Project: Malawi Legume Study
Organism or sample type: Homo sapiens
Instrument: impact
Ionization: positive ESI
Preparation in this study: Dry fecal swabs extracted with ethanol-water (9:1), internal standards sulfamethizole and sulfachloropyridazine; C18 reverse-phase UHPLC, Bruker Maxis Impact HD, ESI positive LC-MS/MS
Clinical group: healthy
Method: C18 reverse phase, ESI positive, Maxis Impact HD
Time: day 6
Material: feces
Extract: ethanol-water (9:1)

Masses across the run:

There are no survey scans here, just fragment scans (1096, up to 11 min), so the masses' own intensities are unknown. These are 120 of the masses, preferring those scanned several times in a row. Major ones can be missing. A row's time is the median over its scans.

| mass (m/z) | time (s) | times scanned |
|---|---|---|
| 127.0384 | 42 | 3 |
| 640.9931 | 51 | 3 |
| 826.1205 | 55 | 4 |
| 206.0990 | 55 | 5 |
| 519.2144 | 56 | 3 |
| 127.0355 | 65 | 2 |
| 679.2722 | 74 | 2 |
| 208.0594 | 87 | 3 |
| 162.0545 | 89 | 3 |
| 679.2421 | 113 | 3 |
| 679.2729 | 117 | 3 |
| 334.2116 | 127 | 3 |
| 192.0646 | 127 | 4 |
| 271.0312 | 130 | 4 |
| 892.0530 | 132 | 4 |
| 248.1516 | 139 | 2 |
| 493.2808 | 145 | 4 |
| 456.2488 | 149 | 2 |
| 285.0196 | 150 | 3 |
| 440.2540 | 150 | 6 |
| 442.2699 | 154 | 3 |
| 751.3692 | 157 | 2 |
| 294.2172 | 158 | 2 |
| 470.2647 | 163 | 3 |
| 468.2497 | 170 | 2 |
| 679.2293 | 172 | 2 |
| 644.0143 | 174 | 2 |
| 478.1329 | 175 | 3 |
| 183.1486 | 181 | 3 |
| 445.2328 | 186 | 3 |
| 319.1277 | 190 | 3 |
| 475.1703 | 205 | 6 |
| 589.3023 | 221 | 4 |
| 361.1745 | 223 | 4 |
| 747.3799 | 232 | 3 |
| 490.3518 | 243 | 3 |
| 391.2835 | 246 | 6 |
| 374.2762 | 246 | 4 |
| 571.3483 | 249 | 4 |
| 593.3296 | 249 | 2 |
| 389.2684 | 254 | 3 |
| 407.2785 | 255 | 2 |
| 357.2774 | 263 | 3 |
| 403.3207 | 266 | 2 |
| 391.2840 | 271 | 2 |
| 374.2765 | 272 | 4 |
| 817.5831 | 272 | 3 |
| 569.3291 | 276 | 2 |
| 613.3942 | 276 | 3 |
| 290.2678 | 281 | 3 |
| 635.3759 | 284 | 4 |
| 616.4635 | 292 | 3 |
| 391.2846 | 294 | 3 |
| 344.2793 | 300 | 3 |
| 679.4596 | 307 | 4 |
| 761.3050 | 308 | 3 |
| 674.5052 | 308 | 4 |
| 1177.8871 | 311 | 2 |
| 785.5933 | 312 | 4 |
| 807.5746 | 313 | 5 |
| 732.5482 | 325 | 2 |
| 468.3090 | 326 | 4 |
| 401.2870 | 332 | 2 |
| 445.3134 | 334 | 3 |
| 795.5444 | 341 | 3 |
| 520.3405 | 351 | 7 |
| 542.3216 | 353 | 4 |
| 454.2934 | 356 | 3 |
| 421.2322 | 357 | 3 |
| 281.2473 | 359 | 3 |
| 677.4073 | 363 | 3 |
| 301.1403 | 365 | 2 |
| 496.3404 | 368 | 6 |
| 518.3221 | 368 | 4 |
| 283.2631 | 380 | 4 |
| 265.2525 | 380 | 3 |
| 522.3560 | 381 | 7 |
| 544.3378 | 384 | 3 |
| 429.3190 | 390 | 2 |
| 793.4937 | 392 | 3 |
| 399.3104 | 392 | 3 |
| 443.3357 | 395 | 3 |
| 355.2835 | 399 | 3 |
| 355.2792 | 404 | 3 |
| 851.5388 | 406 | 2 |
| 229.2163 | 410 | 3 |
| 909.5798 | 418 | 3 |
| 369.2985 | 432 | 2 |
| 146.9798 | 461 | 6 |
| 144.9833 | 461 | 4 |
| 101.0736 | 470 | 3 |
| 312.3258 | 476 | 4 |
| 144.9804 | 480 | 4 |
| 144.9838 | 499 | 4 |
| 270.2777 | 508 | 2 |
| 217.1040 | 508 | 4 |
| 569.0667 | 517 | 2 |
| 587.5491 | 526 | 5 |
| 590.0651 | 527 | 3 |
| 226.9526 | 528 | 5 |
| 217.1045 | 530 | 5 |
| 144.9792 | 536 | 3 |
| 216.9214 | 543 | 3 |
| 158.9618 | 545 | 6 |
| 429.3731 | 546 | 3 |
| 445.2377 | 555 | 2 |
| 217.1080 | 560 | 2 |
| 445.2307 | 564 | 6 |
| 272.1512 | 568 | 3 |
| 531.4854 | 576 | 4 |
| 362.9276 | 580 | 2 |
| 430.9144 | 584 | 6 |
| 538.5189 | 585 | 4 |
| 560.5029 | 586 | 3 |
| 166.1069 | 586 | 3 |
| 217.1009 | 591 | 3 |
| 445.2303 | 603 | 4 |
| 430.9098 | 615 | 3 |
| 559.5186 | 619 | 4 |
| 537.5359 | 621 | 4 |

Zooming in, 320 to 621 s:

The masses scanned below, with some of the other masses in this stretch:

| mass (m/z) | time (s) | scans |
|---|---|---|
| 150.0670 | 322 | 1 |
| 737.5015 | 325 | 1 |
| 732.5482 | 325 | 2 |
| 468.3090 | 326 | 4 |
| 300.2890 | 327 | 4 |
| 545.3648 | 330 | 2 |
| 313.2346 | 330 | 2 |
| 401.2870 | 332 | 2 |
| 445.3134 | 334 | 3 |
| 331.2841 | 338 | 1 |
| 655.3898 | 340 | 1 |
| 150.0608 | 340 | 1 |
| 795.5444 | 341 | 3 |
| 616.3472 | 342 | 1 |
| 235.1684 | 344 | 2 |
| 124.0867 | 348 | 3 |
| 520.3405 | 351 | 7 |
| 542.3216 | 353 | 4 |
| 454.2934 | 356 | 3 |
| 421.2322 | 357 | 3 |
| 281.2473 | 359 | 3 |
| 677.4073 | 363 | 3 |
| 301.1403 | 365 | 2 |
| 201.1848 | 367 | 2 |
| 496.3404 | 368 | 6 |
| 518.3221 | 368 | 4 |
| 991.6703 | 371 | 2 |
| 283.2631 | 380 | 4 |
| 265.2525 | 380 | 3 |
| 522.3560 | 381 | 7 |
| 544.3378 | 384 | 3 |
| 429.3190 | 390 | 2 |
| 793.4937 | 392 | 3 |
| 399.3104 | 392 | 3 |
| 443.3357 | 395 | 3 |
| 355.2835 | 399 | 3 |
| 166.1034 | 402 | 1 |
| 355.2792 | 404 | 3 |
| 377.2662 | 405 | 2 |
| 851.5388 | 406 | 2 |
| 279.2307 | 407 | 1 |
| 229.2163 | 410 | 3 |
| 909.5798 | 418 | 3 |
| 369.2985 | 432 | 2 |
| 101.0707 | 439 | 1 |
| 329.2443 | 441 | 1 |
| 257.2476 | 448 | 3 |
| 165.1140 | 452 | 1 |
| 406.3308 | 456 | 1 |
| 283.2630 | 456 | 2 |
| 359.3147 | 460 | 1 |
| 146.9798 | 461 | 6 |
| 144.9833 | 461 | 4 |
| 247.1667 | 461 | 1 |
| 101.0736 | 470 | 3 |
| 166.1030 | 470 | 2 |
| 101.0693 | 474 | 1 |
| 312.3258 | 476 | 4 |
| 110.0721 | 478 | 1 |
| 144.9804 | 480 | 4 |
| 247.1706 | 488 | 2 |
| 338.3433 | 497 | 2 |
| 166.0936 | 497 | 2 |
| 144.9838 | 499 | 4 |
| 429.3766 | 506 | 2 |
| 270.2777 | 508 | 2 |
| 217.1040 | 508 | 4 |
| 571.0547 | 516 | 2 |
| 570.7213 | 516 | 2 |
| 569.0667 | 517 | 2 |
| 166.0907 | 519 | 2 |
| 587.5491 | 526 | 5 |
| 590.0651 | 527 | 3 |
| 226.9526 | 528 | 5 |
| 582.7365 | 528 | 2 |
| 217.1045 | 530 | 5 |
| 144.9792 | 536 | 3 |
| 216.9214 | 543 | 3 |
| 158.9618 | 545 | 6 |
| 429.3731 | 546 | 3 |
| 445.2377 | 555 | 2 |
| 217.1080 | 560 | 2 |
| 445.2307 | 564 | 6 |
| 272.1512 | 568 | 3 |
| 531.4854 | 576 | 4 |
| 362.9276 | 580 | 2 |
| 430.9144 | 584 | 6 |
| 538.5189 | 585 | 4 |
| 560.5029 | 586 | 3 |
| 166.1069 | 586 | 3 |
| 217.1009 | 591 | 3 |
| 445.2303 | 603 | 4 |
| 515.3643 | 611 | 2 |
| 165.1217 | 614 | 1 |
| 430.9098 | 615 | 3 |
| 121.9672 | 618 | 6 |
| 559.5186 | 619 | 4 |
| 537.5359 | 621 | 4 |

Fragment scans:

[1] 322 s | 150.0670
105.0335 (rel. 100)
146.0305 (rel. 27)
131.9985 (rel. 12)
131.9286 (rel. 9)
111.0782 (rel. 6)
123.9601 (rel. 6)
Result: Ranked ion formulas (unconfirmed): C7H8N3O+ 0.08.

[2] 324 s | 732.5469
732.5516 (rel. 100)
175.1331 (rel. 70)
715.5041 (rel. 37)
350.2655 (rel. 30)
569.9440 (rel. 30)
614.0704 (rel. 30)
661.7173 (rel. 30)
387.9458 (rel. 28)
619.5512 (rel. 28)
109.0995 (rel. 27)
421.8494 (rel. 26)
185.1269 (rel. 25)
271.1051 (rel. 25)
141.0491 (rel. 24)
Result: Tentative composition C36H78NO13+. A better scan would help confirm this. Some main peaks are unassigned, so the spectrum may be mixed.

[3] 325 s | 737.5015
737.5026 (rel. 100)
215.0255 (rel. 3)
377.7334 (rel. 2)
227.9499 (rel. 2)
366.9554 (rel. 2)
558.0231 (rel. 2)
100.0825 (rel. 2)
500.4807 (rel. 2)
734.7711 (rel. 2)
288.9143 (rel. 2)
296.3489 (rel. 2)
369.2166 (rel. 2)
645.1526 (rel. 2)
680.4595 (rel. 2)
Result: The ion is C36H74NaO13+. Another ion of the same compound would help confirm this.

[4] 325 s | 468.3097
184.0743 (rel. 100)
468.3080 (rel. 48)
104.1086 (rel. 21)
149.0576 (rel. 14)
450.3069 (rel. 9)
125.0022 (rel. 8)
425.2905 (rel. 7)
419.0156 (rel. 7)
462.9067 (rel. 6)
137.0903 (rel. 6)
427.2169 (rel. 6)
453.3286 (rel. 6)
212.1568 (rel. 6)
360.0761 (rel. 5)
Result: The ion is C22H47NO7P+. Class: Glycerophospholipids.

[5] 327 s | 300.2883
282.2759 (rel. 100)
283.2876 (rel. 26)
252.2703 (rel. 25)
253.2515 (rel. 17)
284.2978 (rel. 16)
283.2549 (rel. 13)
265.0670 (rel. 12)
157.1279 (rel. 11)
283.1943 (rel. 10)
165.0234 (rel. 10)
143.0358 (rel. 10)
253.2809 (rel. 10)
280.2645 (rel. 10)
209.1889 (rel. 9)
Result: Tentative composition C18H38NO2+.

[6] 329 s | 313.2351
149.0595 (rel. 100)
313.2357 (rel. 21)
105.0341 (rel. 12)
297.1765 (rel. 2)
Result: Tentative composition C18H33O4+. A better scan would help confirm this.
Fragment ions:
- m/z 313.2357 C18H33O4+ (precursor)
- m/z 149.0595 C9H9O2+
- m/z 105.0341 C7H5O+

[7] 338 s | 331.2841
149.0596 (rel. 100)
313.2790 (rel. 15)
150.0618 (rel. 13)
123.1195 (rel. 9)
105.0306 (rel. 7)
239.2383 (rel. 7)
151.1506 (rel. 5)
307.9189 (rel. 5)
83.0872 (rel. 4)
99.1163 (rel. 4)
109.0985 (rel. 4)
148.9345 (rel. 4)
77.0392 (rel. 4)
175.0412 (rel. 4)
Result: The ion is C19H39O4+. A better scan would help confirm this.

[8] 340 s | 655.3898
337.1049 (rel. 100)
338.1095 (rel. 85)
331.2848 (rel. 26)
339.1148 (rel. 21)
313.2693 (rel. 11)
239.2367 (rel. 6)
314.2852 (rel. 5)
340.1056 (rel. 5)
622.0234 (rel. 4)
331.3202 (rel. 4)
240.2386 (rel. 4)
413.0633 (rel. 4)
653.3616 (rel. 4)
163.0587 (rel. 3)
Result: Tentative composition C31H59O14+.
Fragment ions:
- m/z 337.1049 C20H17O5+
- m/z 331.3202 C20H43O3+
- m/z 331.2848 C19H39O4+
- m/z 239.2367 C16H31O+

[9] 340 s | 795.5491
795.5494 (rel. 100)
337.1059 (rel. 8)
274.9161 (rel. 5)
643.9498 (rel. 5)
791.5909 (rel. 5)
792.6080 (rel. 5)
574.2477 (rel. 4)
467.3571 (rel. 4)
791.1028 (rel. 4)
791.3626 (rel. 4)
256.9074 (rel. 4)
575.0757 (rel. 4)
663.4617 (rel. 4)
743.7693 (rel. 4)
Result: Tentative composition C39H80NaO14+. Another ion of the same compound would help confirm this.

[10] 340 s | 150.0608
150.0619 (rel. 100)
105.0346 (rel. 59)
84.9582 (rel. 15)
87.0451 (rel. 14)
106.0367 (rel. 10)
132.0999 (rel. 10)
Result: Tentative composition C7H10NaO2+. The selected precursor is its M+1 isotope peak.

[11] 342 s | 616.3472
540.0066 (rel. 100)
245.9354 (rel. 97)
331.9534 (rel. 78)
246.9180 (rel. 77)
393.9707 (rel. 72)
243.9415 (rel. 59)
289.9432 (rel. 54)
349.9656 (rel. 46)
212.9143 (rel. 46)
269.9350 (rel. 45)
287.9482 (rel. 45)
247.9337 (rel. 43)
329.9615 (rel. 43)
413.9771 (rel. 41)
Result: Tentative composition C27H55NO12P+. A better scan would help confirm this. Some main peaks are unassigned, so the spectrum may be mixed.

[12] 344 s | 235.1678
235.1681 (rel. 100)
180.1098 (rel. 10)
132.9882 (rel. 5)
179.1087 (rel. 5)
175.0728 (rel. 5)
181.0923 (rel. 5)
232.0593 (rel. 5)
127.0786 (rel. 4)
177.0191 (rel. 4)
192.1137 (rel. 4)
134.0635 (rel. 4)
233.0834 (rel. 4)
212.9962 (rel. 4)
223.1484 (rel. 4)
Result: Tentative composition C15H23O2+. A better scan would help confirm this.

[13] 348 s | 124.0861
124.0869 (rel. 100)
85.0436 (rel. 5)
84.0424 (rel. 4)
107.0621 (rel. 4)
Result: The ion is C6H10N3+. A better scan would help confirm this.

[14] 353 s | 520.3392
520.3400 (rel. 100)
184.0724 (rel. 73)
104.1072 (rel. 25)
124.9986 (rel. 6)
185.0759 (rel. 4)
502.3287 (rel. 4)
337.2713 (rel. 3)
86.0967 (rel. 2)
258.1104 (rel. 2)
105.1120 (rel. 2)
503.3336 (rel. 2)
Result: Lipid: LPC 18:2 (C26H50NO7P, [M+H]+).
Fragment ions:
- m/z 520.3400 C26H51NO7P+ (precursor)
- m/z 502.3287 C26H49NO6P+ (H2O lost)
- m/z 184.0724 C5H15NO4P+
- m/z 124.9986 C2H6O4P+
- m/z 104.1072 C5H14NO+

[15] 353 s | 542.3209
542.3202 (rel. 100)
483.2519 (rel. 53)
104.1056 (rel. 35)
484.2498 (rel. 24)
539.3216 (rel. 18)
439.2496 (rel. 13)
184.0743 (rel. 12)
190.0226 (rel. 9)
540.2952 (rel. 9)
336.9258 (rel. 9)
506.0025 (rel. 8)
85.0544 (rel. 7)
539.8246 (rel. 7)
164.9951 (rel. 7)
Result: Appears at about the same time as scan 14, and the two masses fit one molecule, C26H50NO7P, as [M+H]+ there and [M+Na]+ here. A weak lead: LPC 18:2, C26H50NO7P, [M+Na]+.

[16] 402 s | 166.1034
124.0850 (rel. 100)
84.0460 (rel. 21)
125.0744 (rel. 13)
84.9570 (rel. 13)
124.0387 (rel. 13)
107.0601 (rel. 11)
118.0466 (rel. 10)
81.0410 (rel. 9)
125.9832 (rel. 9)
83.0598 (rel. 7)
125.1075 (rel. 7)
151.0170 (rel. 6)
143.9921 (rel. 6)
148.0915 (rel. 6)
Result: Unassigned.

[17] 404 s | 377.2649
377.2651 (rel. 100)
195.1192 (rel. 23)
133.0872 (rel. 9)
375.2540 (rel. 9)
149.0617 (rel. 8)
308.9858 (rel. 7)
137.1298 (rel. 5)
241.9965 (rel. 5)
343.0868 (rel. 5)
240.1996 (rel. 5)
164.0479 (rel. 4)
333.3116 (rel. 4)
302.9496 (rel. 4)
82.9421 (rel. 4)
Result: Tentative composition C21H38NaO4+. A better scan would help confirm this.

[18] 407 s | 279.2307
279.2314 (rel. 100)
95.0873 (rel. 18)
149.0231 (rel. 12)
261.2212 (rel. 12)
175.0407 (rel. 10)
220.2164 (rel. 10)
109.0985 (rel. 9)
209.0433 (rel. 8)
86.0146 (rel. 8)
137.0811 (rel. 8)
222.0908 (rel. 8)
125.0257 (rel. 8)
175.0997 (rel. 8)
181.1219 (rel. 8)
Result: Tentative composition C18H31O2+.

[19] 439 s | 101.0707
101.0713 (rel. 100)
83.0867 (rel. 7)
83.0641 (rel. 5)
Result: Tentative composition C4H9N2O+. A better scan would help confirm this.

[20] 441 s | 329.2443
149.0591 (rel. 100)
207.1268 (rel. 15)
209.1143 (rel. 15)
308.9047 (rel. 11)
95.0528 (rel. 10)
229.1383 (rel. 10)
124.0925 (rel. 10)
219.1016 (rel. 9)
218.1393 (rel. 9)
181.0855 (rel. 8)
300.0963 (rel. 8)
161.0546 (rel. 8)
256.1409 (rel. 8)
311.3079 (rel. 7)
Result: The ion is C20H34NaO2+. Another ion of the same compound would help confirm this.

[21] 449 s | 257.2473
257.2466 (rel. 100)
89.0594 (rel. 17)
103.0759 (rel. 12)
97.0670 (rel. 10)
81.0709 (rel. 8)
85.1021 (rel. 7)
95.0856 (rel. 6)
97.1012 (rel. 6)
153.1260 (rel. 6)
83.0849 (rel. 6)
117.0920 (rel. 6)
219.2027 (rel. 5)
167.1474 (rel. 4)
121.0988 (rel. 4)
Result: The ion is C16H33O2+.

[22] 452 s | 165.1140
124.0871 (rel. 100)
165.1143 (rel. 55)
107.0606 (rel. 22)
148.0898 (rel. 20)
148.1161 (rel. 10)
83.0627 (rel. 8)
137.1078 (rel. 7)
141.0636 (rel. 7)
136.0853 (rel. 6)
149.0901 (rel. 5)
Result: Tentative composition C8H13N4+. A better scan would help confirm this.
Fragment ions:
- m/z 165.1143 C8H13N4+ (precursor)
- m/z 124.0871 C6H10N3+ (C2H3N lost)
- m/z 107.0606 C6H7N2+ (C2H6N2 lost)

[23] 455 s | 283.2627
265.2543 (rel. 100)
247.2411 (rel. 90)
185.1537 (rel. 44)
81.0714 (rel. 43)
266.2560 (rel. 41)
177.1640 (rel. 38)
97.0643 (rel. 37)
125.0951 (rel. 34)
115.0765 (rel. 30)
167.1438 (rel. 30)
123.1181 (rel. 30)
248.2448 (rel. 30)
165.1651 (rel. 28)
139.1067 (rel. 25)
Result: Ion C18H35O2+, likely [M+H]+ of C18H34O2; structure open.
Fragment ions:
- m/z 265.2543 C18H33O+ (H2O lost)
- m/z 247.2411 C18H31+ (2 H2O lost)
- m/z 185.1537 C11H21O2+ (C7H14 lost)
- m/z 167.1438 C11H19O+
- m/z 165.1651 C12H21+
- m/z 125.0951 C8H13O+
- m/z 123.1181 C9H15+
- m/z 115.0765 C6H11O2+
- m/z 97.0643 C6H9O+

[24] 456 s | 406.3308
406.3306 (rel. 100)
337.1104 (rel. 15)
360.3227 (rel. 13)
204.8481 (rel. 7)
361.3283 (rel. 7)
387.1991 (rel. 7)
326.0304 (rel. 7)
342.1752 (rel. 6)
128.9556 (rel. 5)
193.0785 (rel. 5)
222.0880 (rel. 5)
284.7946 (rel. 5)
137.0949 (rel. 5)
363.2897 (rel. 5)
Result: Tentative composition C25H44NO3+. A better scan would help confirm this.

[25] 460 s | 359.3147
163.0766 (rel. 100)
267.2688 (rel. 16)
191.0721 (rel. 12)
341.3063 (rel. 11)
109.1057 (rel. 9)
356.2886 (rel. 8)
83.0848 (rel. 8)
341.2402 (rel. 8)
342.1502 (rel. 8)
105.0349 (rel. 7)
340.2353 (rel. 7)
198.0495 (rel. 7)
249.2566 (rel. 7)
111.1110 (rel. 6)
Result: Tentative composition C21H43O4+.

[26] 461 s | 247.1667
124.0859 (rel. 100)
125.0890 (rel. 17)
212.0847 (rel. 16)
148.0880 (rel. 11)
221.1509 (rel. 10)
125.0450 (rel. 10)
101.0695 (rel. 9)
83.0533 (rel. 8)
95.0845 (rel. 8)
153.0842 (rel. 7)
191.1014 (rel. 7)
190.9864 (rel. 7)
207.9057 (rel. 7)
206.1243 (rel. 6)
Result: Tentative composition C12H19N6+. A better scan would help confirm this.
Fragment ions:
- m/z 221.1509 C10H17N6+ (C2H2 lost)
- m/z 148.0880 C8H10N3+ (C4H9N3 lost)
- m/z 124.0859 C6H10N3+
- m/z 95.0845 C7H11+

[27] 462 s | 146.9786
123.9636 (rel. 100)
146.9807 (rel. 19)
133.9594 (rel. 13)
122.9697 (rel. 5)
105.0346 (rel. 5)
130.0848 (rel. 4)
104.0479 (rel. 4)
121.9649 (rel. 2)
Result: Reads as inorganic or metal-containing ion.

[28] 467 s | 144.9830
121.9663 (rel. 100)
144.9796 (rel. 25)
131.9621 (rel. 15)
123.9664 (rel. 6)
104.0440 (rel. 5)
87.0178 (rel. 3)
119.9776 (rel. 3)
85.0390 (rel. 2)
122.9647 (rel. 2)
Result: Tentative composition C5H2N2NaS+. This spectrum alone may not be enough to confirm it. Some main peaks are unassigned, so the spectrum may be mixed.

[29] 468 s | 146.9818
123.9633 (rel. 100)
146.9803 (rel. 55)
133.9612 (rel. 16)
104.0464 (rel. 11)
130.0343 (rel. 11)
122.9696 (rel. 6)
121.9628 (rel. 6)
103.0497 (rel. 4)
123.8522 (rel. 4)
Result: Reads as inorganic or metal-containing ion.

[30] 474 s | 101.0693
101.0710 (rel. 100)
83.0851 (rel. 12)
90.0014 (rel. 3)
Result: Tentative composition C4H9N2O+.

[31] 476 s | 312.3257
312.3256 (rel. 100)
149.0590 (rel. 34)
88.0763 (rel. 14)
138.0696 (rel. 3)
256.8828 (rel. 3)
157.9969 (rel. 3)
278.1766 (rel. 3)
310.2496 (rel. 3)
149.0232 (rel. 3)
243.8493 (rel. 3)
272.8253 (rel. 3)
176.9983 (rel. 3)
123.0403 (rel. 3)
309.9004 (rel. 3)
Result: Tentative composition C20H42NO+. A better scan would help confirm this.

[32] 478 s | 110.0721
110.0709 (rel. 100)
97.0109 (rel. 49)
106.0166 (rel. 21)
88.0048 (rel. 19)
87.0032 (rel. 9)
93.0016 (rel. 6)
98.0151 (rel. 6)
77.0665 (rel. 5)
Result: Ion C5H8N3+, likely [M+H]+ of C5H7N3; structure open.

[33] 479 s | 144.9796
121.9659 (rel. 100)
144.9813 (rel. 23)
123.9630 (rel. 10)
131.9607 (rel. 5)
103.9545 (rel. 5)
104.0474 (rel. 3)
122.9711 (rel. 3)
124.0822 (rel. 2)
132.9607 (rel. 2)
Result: Reads as inorganic or metal-containing ion.

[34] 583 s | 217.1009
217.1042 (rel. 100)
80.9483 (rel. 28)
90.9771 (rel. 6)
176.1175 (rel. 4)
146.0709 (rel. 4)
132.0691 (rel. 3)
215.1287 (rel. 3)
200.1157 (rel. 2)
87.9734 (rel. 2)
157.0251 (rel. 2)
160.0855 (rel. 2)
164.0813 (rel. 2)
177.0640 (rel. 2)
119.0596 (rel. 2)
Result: Reads as inorganic or metal-containing ion. A better scan would help confirm this.

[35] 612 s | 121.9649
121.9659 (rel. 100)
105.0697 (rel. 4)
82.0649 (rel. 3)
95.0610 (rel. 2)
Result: Reads as inorganic or metal-containing ion. A better scan would help confirm this.

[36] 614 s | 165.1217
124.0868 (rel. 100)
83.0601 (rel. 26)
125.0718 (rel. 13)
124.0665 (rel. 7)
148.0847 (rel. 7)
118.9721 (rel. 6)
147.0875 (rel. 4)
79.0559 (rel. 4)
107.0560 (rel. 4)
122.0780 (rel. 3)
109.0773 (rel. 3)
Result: Ion C9H14N3+, likely [M+H]+ of C9H13N3; structure open. The selected precursor is its M+1 isotope peak.

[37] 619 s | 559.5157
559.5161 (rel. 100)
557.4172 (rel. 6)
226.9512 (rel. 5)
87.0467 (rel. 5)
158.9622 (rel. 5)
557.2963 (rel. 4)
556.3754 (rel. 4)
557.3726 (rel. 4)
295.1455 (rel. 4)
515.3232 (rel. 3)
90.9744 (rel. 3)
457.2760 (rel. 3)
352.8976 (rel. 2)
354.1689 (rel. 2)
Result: Tentative composition C34H68N2NaO2+. Another ion of the same compound would help confirm this.

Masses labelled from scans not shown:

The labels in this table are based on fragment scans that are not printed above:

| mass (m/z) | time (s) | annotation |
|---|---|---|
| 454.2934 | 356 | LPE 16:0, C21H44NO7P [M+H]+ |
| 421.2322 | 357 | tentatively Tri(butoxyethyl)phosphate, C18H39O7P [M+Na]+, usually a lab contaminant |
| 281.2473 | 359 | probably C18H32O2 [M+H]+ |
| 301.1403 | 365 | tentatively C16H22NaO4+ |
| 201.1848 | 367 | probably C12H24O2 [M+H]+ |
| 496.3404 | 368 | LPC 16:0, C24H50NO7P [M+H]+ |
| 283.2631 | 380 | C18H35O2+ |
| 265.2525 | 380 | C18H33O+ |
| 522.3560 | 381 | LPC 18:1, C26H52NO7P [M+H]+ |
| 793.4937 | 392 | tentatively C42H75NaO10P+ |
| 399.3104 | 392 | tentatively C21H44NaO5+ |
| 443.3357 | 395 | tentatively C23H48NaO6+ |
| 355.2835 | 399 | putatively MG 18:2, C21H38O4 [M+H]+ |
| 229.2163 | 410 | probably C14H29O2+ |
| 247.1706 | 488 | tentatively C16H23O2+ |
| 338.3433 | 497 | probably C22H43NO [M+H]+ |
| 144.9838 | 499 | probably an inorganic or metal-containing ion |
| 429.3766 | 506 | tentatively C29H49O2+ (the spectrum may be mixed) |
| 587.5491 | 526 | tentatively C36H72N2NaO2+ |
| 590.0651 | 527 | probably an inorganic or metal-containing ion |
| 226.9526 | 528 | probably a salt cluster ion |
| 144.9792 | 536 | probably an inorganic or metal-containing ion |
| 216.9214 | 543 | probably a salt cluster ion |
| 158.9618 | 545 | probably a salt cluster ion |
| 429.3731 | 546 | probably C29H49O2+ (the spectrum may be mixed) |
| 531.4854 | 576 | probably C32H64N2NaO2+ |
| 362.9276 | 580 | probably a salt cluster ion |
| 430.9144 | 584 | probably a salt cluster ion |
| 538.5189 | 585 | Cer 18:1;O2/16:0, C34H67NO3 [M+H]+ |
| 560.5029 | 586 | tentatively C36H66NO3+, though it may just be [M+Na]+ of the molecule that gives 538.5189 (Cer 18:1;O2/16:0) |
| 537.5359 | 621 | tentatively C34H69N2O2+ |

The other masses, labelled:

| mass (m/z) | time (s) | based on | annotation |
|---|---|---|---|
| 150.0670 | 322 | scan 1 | unknown |
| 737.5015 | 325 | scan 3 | probably C36H74NaO13+ |
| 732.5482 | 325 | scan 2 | tentatively C36H78NO13+ (the spectrum may be mixed) |
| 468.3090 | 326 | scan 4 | C22H47NO7P+ |
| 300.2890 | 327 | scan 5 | tentatively C18H38NO2+ |
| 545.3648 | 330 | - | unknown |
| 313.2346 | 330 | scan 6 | tentatively C18H33O4+ |
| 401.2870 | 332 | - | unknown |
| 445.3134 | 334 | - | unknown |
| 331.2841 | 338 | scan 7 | probably C19H39O4+ |
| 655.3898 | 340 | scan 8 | tentatively C31H59O14+ |
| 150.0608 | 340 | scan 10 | perhaps an isotope peak of C7H10NaO2+ |
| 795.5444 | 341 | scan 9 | tentatively C39H80NaO14+ |
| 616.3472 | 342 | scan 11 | tentatively C27H55NO12P+ (the spectrum may be mixed) |
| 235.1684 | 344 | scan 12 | tentatively C15H23O2+ |
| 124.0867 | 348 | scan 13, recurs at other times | probably C6H10N3+ (perhaps background, or a peak's tail) |
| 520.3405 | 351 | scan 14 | LPC 18:2, C26H50NO7P [M+H]+ |
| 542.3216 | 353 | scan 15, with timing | probably [M+Na]+ of the molecule that gives 520.3405 (LPC 18:2) |
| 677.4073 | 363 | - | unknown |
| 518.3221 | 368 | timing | probably [M+Na]+ of the molecule that gives 496.3404 (LPC 16:0) |
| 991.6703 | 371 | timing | probably [2M+H]+ of the molecule that gives 496.3404 (LPC 16:0) |
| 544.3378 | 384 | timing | probably [M+Na]+ of the molecule that gives 522.3560 (LPC 18:1) |
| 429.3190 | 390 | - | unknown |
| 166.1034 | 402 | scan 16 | unknown |
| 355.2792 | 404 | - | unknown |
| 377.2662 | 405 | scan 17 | tentatively C21H38NaO4+ |
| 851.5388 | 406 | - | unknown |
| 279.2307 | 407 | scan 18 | tentatively C18H31O2+ |
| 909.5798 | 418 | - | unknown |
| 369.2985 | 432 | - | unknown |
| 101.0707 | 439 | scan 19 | tentatively C4H9N2O+ |
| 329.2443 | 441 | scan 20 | probably C20H34NaO2+ |
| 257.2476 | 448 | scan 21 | probably C16H33O2+ |
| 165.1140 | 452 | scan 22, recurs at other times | tentatively C8H13N4+ (perhaps background, or a peak's tail) |
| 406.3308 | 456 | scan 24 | tentatively C25H44NO3+ |
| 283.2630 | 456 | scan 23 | probably C18H34O2 [M+H]+ |
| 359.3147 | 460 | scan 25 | tentatively C21H43O4+ |
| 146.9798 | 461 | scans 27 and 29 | probably an inorganic or metal-containing ion |
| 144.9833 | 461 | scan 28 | tentatively C5H2N2NaS+ (the spectrum may be mixed) |
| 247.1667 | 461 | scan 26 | tentatively C12H19N6+ |
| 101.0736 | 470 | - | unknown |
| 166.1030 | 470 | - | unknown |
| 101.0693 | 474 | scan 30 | tentatively C4H9N2O+ |
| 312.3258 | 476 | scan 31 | tentatively C20H42NO+ |
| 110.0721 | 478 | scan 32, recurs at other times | probably C5H7N3 [M+H]+ (perhaps background, or a peak's tail) |
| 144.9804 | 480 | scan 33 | probably an inorganic or metal-containing ion |
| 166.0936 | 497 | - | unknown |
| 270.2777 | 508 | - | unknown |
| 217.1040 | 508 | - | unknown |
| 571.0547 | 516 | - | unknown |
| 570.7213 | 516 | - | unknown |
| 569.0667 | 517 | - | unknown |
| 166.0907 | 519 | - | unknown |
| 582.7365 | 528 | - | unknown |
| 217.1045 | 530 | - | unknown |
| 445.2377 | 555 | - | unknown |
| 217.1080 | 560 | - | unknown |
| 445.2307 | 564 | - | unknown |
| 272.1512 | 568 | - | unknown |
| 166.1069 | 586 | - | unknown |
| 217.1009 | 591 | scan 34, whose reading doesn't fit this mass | unknown |
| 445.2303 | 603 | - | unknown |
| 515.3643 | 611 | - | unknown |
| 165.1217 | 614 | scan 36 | perhaps an isotope peak of C9H14N3+ |
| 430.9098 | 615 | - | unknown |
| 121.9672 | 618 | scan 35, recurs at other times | probably an inorganic or metal-containing ion (perhaps background, or a peak's tail) |
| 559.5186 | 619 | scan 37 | tentatively C34H68N2NaO2+ |

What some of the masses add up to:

- At 351 s, 2 masses probably come from one molecule, LPC 18:2 (C26H50NO7P): 520.3405 [M+H]+ and 542.3216 [M+Na]+.
- At 368 s, 3 masses probably come from one molecule, LPC 16:0 (C24H50NO7P): 496.3404 [M+H]+, 518.3221 [M+Na]+ and 991.6703 [2M+H]+.
- At 381 s, 2 masses probably come from one molecule, LPC 18:1 (C26H52NO7P): 522.3560 [M+H]+ and 544.3378 [M+Na]+.